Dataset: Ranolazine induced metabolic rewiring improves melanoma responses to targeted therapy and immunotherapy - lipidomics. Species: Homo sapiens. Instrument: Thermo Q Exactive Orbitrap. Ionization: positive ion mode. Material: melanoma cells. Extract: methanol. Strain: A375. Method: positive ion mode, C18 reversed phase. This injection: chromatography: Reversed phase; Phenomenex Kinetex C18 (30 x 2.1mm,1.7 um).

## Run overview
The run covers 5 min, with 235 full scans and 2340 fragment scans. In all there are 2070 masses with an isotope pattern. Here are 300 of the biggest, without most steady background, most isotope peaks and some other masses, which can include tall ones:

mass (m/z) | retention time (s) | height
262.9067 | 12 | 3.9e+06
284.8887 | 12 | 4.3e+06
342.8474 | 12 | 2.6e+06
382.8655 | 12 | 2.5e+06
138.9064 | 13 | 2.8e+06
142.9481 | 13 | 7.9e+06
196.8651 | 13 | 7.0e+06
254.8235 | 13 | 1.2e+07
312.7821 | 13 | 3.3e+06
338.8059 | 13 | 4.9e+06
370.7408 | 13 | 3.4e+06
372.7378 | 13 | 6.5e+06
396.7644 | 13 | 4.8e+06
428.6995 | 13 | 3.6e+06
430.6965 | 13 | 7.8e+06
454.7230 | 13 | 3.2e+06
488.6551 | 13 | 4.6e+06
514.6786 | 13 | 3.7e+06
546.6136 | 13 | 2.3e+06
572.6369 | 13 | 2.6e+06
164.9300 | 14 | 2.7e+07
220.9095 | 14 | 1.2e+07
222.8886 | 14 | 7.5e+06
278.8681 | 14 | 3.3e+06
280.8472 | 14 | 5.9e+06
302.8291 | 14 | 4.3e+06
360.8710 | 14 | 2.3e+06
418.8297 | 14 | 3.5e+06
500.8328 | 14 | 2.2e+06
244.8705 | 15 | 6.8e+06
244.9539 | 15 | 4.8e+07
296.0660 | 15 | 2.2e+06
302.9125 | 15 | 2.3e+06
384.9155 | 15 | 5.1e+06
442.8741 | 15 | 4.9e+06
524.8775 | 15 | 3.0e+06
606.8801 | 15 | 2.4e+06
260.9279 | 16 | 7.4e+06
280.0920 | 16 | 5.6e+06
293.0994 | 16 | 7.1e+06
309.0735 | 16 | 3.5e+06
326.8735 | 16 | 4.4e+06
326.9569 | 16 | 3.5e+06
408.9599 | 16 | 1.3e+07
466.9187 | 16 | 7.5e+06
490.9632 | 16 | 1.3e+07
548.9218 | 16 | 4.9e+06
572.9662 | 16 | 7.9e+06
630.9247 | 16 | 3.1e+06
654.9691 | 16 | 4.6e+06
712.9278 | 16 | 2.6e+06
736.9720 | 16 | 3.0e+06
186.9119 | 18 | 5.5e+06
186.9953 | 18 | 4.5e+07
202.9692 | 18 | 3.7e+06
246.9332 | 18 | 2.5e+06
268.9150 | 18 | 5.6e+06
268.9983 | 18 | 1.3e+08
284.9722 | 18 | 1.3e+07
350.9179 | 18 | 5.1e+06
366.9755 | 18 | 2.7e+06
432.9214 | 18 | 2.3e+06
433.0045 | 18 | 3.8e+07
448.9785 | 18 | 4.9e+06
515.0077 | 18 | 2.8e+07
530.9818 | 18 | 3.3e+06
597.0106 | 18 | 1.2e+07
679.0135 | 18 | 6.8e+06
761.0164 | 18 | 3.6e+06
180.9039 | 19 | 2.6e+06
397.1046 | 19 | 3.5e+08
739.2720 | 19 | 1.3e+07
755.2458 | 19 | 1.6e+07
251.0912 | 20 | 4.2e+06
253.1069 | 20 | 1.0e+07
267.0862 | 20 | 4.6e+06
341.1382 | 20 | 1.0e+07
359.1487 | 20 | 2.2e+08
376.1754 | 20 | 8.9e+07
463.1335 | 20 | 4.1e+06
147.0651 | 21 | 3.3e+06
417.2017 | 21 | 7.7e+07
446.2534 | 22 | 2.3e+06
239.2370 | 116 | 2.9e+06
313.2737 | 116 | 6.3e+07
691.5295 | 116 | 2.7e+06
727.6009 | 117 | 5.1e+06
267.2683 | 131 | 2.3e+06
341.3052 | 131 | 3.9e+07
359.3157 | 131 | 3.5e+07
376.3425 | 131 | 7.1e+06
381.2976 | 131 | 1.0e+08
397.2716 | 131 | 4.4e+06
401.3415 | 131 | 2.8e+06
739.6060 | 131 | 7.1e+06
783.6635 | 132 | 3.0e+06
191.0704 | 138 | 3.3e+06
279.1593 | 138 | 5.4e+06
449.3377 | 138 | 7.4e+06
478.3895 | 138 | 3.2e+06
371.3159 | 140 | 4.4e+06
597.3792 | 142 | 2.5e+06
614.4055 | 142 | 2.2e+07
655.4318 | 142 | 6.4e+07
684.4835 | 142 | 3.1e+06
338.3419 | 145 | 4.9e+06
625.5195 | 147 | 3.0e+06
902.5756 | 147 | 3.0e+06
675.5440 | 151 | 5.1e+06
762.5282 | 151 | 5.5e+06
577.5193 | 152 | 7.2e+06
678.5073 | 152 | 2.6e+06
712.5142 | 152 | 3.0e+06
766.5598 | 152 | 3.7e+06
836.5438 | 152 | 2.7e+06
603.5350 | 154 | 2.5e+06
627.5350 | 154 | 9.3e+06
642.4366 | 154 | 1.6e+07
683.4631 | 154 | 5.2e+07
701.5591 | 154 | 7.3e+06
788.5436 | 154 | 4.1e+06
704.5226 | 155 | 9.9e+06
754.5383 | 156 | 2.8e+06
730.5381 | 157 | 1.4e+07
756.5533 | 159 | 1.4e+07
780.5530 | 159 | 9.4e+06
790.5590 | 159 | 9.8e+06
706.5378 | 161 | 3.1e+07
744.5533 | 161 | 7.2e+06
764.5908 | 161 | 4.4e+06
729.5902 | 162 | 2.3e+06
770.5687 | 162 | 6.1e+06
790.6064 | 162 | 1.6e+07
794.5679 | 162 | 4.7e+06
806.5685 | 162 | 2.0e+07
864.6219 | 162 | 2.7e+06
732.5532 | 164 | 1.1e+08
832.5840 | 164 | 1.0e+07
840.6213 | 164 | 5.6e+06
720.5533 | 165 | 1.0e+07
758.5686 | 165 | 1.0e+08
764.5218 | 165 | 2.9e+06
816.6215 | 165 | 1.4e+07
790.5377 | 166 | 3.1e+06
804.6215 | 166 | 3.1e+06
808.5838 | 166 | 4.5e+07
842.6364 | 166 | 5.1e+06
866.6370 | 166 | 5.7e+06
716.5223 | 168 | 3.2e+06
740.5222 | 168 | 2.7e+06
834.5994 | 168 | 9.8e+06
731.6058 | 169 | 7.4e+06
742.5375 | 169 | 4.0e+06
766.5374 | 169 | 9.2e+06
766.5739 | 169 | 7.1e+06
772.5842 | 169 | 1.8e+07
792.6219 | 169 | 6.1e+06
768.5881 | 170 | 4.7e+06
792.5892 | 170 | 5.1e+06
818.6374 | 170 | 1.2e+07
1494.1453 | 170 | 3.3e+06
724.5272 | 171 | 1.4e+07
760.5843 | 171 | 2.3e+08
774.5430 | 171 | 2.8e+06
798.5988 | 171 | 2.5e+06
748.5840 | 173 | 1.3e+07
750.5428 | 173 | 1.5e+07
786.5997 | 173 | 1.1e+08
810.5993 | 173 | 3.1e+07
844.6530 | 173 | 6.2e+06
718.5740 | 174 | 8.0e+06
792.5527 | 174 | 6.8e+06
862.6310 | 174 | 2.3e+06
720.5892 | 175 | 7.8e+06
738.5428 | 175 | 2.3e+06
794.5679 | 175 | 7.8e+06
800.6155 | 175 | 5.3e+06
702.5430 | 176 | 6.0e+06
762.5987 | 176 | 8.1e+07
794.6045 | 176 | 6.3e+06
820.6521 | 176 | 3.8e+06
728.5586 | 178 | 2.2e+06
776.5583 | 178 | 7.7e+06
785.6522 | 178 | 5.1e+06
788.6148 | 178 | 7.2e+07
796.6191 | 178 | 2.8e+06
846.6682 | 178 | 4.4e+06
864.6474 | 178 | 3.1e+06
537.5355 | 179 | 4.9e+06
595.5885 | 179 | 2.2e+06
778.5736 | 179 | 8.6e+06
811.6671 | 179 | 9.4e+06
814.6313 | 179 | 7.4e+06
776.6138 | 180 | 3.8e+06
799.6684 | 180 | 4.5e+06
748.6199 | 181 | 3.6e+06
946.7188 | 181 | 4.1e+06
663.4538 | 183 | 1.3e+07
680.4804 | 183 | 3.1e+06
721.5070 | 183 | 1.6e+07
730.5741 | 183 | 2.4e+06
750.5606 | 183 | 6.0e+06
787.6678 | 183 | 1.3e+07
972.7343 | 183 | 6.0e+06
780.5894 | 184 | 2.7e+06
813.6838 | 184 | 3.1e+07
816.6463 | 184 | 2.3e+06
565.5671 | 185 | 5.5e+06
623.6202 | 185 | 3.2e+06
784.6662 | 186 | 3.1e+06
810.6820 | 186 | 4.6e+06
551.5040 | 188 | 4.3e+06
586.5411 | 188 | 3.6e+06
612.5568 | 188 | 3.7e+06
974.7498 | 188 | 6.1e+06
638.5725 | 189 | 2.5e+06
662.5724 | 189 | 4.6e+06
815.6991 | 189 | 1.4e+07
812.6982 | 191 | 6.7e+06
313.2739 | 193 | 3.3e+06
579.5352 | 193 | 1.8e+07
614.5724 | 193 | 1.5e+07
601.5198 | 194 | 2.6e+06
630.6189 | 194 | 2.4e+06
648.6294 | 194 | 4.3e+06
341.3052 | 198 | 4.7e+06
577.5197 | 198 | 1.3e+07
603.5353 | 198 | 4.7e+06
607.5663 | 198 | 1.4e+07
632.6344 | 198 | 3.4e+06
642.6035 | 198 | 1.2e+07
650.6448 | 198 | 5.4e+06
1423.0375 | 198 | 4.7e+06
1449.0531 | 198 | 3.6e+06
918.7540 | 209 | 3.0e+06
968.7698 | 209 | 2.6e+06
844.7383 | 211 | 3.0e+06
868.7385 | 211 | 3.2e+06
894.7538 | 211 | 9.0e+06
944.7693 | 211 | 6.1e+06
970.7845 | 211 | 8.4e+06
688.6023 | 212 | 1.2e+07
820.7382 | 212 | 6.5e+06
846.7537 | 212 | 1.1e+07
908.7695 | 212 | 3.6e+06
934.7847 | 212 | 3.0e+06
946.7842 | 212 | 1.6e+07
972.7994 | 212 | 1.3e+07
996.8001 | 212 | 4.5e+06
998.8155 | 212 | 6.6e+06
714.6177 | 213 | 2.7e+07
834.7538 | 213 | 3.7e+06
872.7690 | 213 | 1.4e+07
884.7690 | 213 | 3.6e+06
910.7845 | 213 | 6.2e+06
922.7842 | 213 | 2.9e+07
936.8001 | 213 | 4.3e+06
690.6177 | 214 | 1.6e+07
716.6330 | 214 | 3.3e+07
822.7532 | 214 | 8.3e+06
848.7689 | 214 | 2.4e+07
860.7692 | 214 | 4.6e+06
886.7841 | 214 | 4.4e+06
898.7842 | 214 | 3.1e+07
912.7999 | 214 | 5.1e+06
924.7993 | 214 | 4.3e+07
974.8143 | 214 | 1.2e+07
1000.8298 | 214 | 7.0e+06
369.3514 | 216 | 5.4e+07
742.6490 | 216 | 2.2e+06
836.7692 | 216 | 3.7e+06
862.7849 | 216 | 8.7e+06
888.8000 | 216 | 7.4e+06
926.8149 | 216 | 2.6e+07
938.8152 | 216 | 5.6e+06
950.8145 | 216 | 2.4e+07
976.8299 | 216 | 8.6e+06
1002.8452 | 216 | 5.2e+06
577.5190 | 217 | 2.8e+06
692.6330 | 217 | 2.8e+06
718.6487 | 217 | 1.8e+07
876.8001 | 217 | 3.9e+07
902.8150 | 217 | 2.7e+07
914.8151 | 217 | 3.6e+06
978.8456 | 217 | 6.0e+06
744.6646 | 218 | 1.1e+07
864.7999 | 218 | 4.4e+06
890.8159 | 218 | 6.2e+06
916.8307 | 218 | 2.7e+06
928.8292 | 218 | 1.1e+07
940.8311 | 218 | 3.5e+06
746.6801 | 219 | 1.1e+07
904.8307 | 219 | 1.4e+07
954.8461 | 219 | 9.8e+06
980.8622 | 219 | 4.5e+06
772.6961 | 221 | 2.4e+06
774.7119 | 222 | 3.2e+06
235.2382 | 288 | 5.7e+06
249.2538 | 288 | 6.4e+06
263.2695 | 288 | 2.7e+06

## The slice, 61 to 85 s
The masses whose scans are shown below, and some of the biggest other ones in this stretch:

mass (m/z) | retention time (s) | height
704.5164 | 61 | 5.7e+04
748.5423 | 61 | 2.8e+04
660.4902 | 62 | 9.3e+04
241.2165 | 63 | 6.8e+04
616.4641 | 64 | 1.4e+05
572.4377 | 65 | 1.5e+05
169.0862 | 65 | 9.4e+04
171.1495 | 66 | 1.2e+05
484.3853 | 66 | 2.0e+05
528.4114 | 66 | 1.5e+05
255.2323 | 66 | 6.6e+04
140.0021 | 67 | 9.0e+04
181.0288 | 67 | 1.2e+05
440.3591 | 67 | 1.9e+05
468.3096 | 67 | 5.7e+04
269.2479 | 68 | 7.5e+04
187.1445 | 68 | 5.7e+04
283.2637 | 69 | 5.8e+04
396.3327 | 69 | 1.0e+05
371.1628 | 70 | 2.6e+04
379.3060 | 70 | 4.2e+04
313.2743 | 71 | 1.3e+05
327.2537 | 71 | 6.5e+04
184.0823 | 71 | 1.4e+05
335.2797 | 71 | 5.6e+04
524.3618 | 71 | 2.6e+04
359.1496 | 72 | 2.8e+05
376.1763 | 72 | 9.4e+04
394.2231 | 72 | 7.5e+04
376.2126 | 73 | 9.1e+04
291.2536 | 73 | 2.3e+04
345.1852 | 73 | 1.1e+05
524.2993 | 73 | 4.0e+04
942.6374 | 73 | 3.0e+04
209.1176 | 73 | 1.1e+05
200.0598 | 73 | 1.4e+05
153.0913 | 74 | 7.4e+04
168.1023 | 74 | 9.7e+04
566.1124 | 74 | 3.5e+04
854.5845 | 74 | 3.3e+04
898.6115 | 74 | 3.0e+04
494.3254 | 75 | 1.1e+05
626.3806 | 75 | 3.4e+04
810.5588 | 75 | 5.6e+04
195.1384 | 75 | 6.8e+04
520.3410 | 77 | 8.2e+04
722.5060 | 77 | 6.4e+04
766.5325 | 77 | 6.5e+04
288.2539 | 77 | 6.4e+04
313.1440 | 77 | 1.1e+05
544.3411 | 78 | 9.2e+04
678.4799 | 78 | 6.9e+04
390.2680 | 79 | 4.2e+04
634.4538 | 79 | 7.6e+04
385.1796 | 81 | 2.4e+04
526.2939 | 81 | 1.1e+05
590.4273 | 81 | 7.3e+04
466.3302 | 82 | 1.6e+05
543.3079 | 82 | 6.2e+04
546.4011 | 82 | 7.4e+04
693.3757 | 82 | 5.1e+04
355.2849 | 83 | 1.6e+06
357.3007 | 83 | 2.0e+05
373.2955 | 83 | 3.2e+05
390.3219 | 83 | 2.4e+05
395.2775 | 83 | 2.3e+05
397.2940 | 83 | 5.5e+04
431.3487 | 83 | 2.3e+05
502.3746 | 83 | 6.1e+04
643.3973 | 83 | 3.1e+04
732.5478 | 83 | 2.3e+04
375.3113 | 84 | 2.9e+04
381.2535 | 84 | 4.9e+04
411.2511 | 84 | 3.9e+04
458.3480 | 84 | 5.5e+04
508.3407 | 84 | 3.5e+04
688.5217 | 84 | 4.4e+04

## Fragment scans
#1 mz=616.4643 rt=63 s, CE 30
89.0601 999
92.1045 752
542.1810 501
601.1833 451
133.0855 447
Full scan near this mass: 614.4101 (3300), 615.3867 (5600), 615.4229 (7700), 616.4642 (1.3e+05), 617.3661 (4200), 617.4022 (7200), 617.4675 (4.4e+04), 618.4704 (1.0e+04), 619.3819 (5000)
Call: Best ion formula, uncertain: C30H66NO11+. Much of the strong signal is not assigned to this ion.

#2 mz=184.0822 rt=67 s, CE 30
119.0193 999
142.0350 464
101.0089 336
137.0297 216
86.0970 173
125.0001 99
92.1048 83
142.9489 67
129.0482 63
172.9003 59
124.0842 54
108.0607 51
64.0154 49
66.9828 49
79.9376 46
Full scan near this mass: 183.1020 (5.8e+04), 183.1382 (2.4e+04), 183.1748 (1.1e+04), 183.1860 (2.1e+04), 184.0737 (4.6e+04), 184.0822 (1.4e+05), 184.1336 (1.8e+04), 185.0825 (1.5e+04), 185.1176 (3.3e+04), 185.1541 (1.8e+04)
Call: Precursor loses C3H6 to 142.0350. No confident formula. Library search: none.

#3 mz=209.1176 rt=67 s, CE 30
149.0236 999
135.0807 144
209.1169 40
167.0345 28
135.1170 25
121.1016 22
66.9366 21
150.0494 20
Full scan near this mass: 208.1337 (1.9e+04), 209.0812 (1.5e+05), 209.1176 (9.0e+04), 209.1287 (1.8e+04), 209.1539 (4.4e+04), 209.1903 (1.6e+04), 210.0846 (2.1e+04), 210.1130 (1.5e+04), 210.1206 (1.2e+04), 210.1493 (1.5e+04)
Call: Composition C12H17O3+; not identified further. This scan alone may not settle the call. Much of the strong signal is not assigned to this ion. The spectrum may be mixed.

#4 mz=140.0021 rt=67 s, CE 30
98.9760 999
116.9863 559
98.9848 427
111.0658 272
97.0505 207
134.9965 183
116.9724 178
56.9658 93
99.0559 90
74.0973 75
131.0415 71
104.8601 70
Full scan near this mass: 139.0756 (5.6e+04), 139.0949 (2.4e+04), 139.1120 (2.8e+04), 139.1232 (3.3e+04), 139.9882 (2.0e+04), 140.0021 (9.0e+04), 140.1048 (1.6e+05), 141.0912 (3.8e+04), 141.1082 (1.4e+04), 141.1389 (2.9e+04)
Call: Reads as inorganic or metal-containing ion. This scan alone may not settle the call. Confidence 0.78. The spectrum may be mixed.

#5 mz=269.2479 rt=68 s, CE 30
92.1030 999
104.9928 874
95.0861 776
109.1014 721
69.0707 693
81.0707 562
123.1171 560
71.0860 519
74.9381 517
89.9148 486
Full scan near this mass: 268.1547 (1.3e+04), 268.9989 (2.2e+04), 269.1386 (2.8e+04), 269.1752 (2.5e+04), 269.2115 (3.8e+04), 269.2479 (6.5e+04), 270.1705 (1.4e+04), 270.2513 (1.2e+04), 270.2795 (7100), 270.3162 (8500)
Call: Composition C17H33O2+; not identified further. This scan alone may not settle the call. Confidence 0.92. The spectrum may be mixed.
Fragment ions: 123.1171: C9H15+ | 109.1014: C8H13+ | 95.0861: C7H11+ | 81.0707: C6H9+ | 71.0860: C5H11+ | 69.0707: C5H9+

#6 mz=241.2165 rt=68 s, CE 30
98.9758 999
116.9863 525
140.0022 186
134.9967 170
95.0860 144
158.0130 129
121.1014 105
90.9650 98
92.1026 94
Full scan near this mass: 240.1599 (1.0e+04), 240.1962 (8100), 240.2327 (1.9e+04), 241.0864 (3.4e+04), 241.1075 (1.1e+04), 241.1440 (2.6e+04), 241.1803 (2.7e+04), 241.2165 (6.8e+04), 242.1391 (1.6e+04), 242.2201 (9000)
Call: Fragments with one fitting formula: 95.0860 C7H11+. No confident formula. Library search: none. The spectrum may be mixed.

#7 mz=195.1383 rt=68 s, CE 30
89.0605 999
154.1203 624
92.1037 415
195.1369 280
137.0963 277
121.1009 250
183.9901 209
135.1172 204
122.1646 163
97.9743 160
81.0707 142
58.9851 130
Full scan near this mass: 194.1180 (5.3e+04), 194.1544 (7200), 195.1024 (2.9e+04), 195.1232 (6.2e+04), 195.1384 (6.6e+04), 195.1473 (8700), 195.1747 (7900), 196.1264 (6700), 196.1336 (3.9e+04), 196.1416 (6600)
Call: C12H19O2+; most likely C12H18O2 as [M+H]+. No structure assigned. The spectrum may be mixed.

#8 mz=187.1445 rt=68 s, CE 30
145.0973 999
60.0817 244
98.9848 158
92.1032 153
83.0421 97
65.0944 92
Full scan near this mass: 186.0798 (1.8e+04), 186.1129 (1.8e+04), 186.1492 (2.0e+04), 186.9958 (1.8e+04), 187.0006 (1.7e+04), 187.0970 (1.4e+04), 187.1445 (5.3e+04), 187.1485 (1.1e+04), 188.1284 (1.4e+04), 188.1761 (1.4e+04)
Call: Best ion formula, uncertain: C9H19N2O2+. This scan alone may not settle the call. Confidence 0.80. The spectrum may be mixed.
Fragment ions: 145.0973: C6H13N2O2+ (C3H6 lost) | 60.0817: C3H10N+

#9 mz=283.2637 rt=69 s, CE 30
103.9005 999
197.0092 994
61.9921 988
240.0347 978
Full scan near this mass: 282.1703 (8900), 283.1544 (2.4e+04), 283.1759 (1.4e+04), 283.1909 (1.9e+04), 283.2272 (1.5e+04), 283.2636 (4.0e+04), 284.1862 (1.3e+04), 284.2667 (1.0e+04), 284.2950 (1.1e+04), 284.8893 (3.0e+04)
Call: Best ion formula, uncertain: C18H35O2+. Much of the strong signal is not assigned to this ion. The spectrum may be mixed.

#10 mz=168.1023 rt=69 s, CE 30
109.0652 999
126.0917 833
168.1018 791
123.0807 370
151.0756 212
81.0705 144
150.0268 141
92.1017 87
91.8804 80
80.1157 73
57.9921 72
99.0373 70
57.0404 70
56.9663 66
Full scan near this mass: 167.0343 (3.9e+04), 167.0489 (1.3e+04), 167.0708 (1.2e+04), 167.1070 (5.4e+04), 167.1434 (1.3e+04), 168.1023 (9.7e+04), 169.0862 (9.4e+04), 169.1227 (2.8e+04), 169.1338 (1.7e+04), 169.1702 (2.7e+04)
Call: C9H14NO2+; most likely C9H13NO2 as [M+H]+. No structure assigned. Confidence 0.75.
Candidates, with the chance of each: Azaspirodecanedione, O=C1CC2(CCCC2)CC(=O)N1 as [M+H]+ (0.48) | p-Tolyl acetate, CC(=O)Oc1ccc(C)cc1 as [M+NH4]+ (0.12) | o-Tolyl acetate, CC(=O)Oc1ccccc1C as [M+NH4]+ (0.04) | none of these (0.36)
Fragment ions: 168.1018: precursor | 151.0756: C9H11O2+ (NH3 lost) | 126.0917: C7H12NO+ (C2H2O lost) | 123.0807: C8H11O+ (CH3NO lost) | 109.0652: C7H9O+ (C2H5NO lost) | 81.0705: C6H9+ (C3H5NO2 lost) | 57.9921: CNO2+

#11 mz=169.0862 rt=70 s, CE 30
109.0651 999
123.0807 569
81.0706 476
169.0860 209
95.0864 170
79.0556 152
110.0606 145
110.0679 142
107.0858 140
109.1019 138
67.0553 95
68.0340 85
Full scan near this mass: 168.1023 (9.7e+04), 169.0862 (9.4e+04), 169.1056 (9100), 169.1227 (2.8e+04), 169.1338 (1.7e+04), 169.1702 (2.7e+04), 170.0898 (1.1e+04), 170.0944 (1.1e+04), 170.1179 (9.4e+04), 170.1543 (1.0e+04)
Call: C9H13O3+; most likely C9H12O3 as [M+H]+. No structure assigned. Confidence 0.89. The spectrum may be mixed.
Candidates for C9H12O3 [M+H]+, with the chance of each: 3-methyl-2-(3-oxobutyl)-2H-furan-5-one, CC(=O)CCC1OC(=O)C=C1C (0.40) | 3,5-dimethyl-5-(2-oxopropyl)furan-2-one, CC(=O)CC1(C)C=C(C)C(=O)O1 (0.10) | CC(=O)CCC1=C(C)COC1=O (in silico) (0.05) | none of these (0.45)
Fragment ions: 169.0860: precursor | 123.0807: C8H11O+ (CH2O2 lost) | 109.0651: C7H9O+ (C2H4O2 lost) | 107.0858: C8H11+ (CH2O3 lost) | 95.0864: C7H11+ (C2H2O3 lost) | 81.0706: C6H9+ (C3H4O3 lost) | 79.0556: C6H7+ (C3H6O3 lost) | 67.0553: C5H7+

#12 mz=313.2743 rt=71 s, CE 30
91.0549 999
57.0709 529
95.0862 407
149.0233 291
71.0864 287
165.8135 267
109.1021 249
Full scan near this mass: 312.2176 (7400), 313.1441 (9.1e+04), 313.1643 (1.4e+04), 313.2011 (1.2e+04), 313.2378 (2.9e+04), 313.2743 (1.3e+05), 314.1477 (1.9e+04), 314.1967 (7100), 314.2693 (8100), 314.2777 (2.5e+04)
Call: Tentatively the lipid MG 16:0 (C19H38O4, [M+H-H2O]+). Confidence 0.55. The spectrum may be mixed.
Fragment ions: 109.1021: C8H13+ | 95.0862: C7H11+ | 91.0549: C7H7+ | 71.0864: C5H11+ | 57.0709: C4H9+

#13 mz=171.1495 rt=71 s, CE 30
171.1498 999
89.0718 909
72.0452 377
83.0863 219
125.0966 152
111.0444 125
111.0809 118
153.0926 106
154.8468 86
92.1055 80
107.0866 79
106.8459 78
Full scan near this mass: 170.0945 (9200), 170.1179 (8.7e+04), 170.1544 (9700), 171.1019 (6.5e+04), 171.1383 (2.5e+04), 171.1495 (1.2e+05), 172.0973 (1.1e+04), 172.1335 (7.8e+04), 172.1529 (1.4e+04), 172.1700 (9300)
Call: [M+H]+ of C9H18N2O; best candidate, uncertain: 3-Cyclohexyl-1,1-dimethylurea, CN(C)C(=O)NC1CCCCC1. Confidence 0.63.
Candidates for C9H18N2O [M+H]+, with the chance of each: 3-Cyclohexyl-1,1-dimethylurea, CN(C)C(=O)NC1CCCCC1 (0.63) | none of these (0.37)
Fragment ions: 171.1498: precursor | 125.0966: C8H13O+ (CH6N2 lost) | 111.0809: C7H11O+ (C2H8N2 lost) | 107.0866: C8H11+ | 89.0718: C3H9N2O+ (C6H10 lost) | 83.0863: C6H11+ (C3H8N2O lost) | 72.0452: C3H6NO+ (C6H13N lost)

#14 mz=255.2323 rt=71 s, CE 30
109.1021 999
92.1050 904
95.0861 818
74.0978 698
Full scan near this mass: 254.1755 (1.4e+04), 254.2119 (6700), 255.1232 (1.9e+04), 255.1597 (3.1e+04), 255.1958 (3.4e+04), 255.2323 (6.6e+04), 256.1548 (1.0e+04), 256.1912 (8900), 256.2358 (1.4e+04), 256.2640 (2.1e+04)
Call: Best ion formula, uncertain: C16H31O2+. Confidence 0.89. The spectrum may be mixed.
Candidates for C16H30O2 [M+H]+, with the chance of each: hexadecane-7,10-dione, CCCCCCC(=O)CCC(=O)CCCCCC (0.07) | 4,8,12-Trimethyltridecan-4-olide, CC(C)CCCC(C)CCCC1(C)CCC(=O)O1 (0.05) | CC1CCCC(O)(C2(O)CCCC(C)C2C)C1C (0.04) | none of these (0.84)
Fragment ions: 109.1021: C8H13+ | 95.0861: C7H11+

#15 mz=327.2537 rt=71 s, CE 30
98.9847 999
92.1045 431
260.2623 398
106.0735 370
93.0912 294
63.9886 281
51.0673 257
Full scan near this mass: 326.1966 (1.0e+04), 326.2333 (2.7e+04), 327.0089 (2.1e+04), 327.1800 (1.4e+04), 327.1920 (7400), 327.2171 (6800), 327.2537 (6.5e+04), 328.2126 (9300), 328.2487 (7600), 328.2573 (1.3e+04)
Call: Best ion formula, uncertain: C19H35O4+. This scan alone may not settle the call. Much of the strong signal is not assigned to this ion. The spectrum may be mixed.

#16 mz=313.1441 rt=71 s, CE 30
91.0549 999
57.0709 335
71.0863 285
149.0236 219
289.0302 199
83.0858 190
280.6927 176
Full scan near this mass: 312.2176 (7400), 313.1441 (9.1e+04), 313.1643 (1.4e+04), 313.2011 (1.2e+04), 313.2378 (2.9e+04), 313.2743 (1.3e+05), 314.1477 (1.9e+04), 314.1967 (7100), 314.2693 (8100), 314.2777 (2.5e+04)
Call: Likely Benzyl butyl phthalate, CCCCOC(=O)c1ccccc1C(=O)OCc1ccccc1 or a close isomer (C19H20O4, [M+H]+). Confidence 0.78. Class: Benzene and substituted derivatives. The spectrum may be mixed.
Candidates for C19H20O4 [M+H]+, with the chance of each: Benzyl butyl phthalate, CCCCOC(=O)c1ccccc1C(=O)OCc1ccccc1 (0.34) | none of these (0.66)
Fragment ions: 149.0236: C8H5O3+ | 91.0549: C7H7+ | 83.0858: C6H11+ | 71.0863: C5H11+ | 57.0709: C4H9+

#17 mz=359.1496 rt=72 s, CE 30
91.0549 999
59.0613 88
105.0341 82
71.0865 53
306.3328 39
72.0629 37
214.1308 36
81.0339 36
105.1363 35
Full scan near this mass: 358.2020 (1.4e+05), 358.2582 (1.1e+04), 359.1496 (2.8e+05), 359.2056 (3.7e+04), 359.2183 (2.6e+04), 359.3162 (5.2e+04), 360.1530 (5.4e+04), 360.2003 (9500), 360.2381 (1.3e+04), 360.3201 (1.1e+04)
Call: C20H23O6+; most likely C20H22O6 as [M+H]+. No structure assigned. Confidence 0.85.
Fragment ions: 105.0341: C7H5O+ | 91.0549: C7H7+ | 71.0865: C5H11+

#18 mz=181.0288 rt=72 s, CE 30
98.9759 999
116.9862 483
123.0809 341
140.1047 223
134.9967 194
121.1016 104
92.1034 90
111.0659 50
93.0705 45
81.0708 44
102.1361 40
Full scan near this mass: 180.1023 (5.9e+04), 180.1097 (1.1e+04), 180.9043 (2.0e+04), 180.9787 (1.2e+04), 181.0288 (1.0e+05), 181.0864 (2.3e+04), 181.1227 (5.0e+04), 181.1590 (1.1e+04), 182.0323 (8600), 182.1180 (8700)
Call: Likely calcium adduct ion: CaC6H9N2O2+. Confidence 0.53. The spectrum may be mixed.

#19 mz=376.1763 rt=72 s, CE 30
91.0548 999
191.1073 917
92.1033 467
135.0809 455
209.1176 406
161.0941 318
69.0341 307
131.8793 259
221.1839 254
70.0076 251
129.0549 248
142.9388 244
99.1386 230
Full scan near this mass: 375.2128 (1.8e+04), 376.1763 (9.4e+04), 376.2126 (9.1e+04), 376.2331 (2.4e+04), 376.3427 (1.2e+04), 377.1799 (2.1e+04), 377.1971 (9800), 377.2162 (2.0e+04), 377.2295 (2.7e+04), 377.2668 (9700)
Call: Best ion formula, uncertain: C20H26NO6+. Confidence 0.68. The spectrum may be mixed.
Fragment ions: 209.1176: C12H17O3+ | 191.1073: C12H15O2+ | 135.0809: C9H11O+ | 129.0549: C6H9O3+ | 91.0548: C7H7+ | 69.0341: C4H5O+

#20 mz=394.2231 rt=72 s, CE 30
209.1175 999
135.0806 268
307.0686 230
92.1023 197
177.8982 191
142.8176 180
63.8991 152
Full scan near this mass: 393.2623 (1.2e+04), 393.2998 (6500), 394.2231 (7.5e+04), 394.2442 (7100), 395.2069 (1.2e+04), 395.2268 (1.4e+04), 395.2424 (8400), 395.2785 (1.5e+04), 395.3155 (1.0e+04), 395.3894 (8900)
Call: [M+NH4]+ of C21H28O6, probably Bisphenol A bis(2,3-dihydroxypropyl) ether, CC(C)(c1ccc(OCC(O)CO)cc1)c1ccc(OCC(O)CO)cc1. This scan alone may not settle the call. Confidence 0.84.
Candidates for C21H28O6 [M+NH4]+, with the chance of each: Bisphenol A bis(2,3-dihydroxypropyl) ether, CC(C)(c1ccc(OCC(O)CO)cc1)c1ccc(OCC(O)CO)cc1 (0.84) | none of these (0.16)
Fragment ions: 209.1175: C12H17O3+ | 135.0806: C9H11O+

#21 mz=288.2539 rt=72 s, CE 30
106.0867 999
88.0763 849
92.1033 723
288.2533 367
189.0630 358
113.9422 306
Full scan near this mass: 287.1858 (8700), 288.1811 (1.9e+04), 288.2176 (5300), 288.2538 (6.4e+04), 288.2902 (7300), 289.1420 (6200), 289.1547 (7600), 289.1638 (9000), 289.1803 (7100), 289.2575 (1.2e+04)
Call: Likely Lauryl diethanolamide, CCCCCCCCCCCC(=O)N(CCO)CCO or a close isomer (C16H33NO3, [M+H]+). Confidence 0.83.
Candidates for C16H33NO3 [M+H]+, with the chance of each: Lauryl diethanolamide, CCCCCCCCCCCC(=O)N(CCO)CCO (0.48) | none of these (0.52)
Fragment ions: 288.2533: precursor | 106.0867: C4H12NO2+ | 88.0763: C4H10NO+

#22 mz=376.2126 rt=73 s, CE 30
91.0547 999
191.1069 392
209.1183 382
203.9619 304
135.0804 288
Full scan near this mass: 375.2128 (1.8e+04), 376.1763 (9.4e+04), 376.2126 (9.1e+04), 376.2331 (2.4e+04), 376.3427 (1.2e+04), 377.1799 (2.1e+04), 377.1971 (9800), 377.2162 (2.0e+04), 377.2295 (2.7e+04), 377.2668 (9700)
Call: [M+NH4]+ of C21H26O5; best candidate, uncertain: Bisphenol A (2,3-dihydroxypropyl) glycidyl ether, CC(C)(c1ccc(OCC(O)CO)cc1)c1ccc(OCC2CO2)cc1. Confidence 0.68. The spectrum may be mixed.
Candidates for C21H26O5 [M+NH4]+, with the chance of each: Bisphenol A (2,3-dihydroxypropyl) glycidyl ether, CC(C)(c1ccc(OCC(O)CO)cc1)c1ccc(OCC2CO2)cc1 (0.68) | none of these (0.32)
Fragment ions: 209.1183: C12H17O3+ | 191.1069: C12H15O2+ | 135.0804: C9H11O+ | 91.0547: C7H7+

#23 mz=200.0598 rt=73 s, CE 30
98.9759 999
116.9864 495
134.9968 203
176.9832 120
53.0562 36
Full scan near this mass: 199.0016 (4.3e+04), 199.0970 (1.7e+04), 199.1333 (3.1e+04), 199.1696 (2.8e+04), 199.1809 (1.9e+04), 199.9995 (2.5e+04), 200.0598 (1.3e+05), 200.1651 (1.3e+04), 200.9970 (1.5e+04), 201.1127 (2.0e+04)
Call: Likely calcium adduct ion: CaC7H14NO3+. Confidence 0.78.

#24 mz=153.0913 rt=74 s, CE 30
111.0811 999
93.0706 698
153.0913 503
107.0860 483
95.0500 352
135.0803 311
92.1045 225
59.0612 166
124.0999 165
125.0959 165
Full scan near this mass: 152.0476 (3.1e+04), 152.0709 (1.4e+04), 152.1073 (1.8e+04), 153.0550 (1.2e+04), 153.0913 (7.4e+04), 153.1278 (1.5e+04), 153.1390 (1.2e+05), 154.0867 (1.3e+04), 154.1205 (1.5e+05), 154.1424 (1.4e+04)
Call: Composition C9H13O2+; not identified further. Confidence 1.00.
Fragment ions: 153.0913: precursor | 135.0803: C9H11O+ (H2O lost) | 125.0959: C8H13O+ (CO lost) | 111.0811: C7H11O+ (C2H2O lost) | 107.0860: C8H11+ (CH2O2 lost) | 95.0500: C6H7O+ (C3H6O lost) | 93.0706: C7H9+ (C2H4O2 lost)

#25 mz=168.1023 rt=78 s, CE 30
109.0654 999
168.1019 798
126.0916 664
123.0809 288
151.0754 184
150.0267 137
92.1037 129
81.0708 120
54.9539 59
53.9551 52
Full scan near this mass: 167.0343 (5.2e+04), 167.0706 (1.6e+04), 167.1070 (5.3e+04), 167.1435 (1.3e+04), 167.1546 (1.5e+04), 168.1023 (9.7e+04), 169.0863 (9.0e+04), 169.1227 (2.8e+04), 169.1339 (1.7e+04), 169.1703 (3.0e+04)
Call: C9H14NO2+; most likely C9H13NO2 as [M+H]+. No structure assigned. Confidence 0.76.
Candidates, with the chance of each: Azaspirodecanedione, O=C1CC2(CCCC2)CC(=O)N1 as [M+H]+ (0.48) | p-Tolyl acetate, CC(=O)Oc1ccc(C)cc1 as [M+NH4]+ (0.12) | o-Tolyl acetate, CC(=O)Oc1ccccc1C as [M+NH4]+ (0.04) | none of these (0.36)
Fragment ions: 168.1019: precursor | 151.0754: C9H11O2+ (NH3 lost) | 126.0916: C7H12NO+ (C2H2O lost) | 123.0809: C8H11O+ (CH3NO lost) | 109.0654: C7H9O+ (C2H5NO lost) | 81.0708: C6H9+ (C3H5NO2 lost)

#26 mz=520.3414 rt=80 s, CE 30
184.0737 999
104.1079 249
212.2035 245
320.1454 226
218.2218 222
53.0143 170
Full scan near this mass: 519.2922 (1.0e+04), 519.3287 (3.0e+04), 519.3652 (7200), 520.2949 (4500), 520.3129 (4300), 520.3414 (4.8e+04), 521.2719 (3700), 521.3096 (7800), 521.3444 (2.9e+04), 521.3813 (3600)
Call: LPC 18:2, C26H50NO7P, [M+H]+; lysophosphatidylcholine by its class-specific fragments.
Fragment ions: 184.0737: C5H15NO4P+ | 104.1079: C5H14NO+

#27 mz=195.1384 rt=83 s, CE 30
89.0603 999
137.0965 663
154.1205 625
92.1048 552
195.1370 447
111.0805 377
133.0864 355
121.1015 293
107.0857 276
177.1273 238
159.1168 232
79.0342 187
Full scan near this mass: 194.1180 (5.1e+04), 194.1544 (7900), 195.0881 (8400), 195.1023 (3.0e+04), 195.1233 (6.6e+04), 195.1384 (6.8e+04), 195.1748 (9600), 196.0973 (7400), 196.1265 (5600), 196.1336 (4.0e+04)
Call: C12H19O2+; most likely C12H18O2 as [M+H]+. No structure assigned. Confidence 0.96.
Candidates for C12H18O2 [M+H]+, with the chance of each: C=C(C)C1CC=C(C)C(OC(C)=O)C1 (0.10) | none of these (0.90)
Fragment ions: 195.1370: precursor | 159.1168: C12H15+ (2 H2O lost) | 137.0965: C9H13O+ (C3H6O lost) | 121.1015: C9H13+ (C3H6O2 lost) | 111.0805: C7H11O+ (C5H8O lost) | 107.0857: C8H11+ (C4H8O2 lost)

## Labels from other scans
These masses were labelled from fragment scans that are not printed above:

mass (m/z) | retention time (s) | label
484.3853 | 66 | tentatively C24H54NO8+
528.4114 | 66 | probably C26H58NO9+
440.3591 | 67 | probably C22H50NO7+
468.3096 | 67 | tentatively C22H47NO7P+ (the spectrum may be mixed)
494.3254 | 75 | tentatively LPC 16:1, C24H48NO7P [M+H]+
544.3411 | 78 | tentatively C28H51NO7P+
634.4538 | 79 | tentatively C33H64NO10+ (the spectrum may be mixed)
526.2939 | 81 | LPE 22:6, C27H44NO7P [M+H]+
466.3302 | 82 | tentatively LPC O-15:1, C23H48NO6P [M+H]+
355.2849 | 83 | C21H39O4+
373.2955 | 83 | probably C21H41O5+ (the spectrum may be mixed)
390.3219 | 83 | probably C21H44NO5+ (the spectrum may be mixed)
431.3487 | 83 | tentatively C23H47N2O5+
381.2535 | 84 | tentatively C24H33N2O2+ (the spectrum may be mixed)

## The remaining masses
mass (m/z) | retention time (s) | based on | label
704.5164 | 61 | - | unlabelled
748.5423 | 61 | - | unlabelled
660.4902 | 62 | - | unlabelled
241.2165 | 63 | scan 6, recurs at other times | unlabelled (perhaps background, or a peak's tail)
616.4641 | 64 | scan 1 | tentatively C30H66NO11+ (the spectrum may be mixed)
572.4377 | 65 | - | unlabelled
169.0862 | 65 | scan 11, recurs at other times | probably C9H12O3 [M+H]+ (the spectrum may be mixed) (perhaps background, or a peak's tail)
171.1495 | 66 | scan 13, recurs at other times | tentatively 3-Cyclohexyl-1,1-dimethylurea, C9H18N2O [M+H]+ (perhaps background, or a peak's tail)
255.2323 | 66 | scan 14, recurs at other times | tentatively C16H31O2+ (the spectrum may be mixed) (perhaps background, or a peak's tail)
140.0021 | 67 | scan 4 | probably an inorganic or metal-containing ion
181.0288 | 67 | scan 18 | probably a calcium adduct ion
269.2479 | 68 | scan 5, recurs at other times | probably C17H33O2+ (the spectrum may be mixed) (perhaps background, or a peak's tail)
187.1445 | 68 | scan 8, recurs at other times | tentatively C9H19N2O2+ (the spectrum may be mixed) (perhaps background, or a peak's tail)
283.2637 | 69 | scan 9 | tentatively C18H35O2+ (the spectrum may be mixed)
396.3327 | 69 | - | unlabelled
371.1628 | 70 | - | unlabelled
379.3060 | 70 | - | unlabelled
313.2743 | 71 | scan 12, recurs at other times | tentatively MG 16:0, C19H38O4 [M+H-H2O]+ (the spectrum may be mixed) (perhaps background, or a peak's tail)
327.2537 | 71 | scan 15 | tentatively C19H35O4+ (the spectrum may be mixed)
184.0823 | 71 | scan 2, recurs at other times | unlabelled (perhaps background, or a peak's tail)
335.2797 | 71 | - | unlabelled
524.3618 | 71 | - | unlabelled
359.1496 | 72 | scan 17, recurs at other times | probably C20H22O6 [M+H]+ (perhaps background, or a peak's tail)
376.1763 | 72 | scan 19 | tentatively C20H26NO6+ (the spectrum may be mixed)
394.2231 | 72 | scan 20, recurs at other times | likely Bisphenol A bis(2,3-dihydroxypropyl) ether, C21H28O6 [M+NH4]+, usually a lab contaminant (perhaps background, or a peak's tail)
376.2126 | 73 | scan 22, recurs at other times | tentatively Bisphenol A (2,3-dihydroxypropyl) glycidyl ether, C21H26O5 [M+NH4]+ (the spectrum may be mixed), usually a lab contaminant (perhaps background, or a peak's tail)
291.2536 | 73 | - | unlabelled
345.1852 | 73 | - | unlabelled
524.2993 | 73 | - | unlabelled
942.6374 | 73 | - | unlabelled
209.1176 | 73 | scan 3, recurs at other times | probably C12H17O3+ (the spectrum may be mixed) (perhaps background, or a peak's tail)
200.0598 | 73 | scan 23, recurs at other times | probably a calcium adduct ion (perhaps background, or a peak's tail)
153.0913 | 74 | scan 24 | C9H13O2+
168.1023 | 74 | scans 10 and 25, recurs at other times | probably C9H13NO2 [M+H]+ (perhaps background, or a peak's tail)
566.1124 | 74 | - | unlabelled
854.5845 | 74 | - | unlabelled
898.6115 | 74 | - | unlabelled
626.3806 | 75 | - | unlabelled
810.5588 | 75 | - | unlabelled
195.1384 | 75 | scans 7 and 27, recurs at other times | probably C12H18O2 [M+H]+ (the spectrum may be mixed) (perhaps background, or a peak's tail)
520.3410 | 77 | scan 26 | LPC 18:2, C26H50NO7P [M+H]+
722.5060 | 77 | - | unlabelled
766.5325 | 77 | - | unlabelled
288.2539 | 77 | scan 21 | likely Lauryl diethanolamide or an isomer, C16H33NO3 [M+H]+, usually a lab contaminant
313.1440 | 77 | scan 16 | likely Benzyl butyl phthalate or an isomer, C19H20O4 [M+H]+ (the spectrum may be mixed), usually a lab contaminant
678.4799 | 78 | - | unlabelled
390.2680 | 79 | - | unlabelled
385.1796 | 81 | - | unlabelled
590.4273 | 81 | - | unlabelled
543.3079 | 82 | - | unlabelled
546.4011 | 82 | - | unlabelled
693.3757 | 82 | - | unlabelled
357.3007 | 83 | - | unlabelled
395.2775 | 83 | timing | probably [M+Na]+ of the molecule that gives 373.2955 (C21H40O5)
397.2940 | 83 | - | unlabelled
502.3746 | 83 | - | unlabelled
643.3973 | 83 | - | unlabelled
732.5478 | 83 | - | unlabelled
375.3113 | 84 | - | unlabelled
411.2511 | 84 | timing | probably [M+K]+ of the molecule that gives 373.2955 (C21H40O5)
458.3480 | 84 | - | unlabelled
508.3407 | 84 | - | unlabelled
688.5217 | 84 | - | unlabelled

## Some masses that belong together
- At 83 s, 3 masses probably come from one molecule, C21H40O5: 373.2955 [M+H]+, 395.2775 [M+Na]+ and 411.2511 [M+K]+.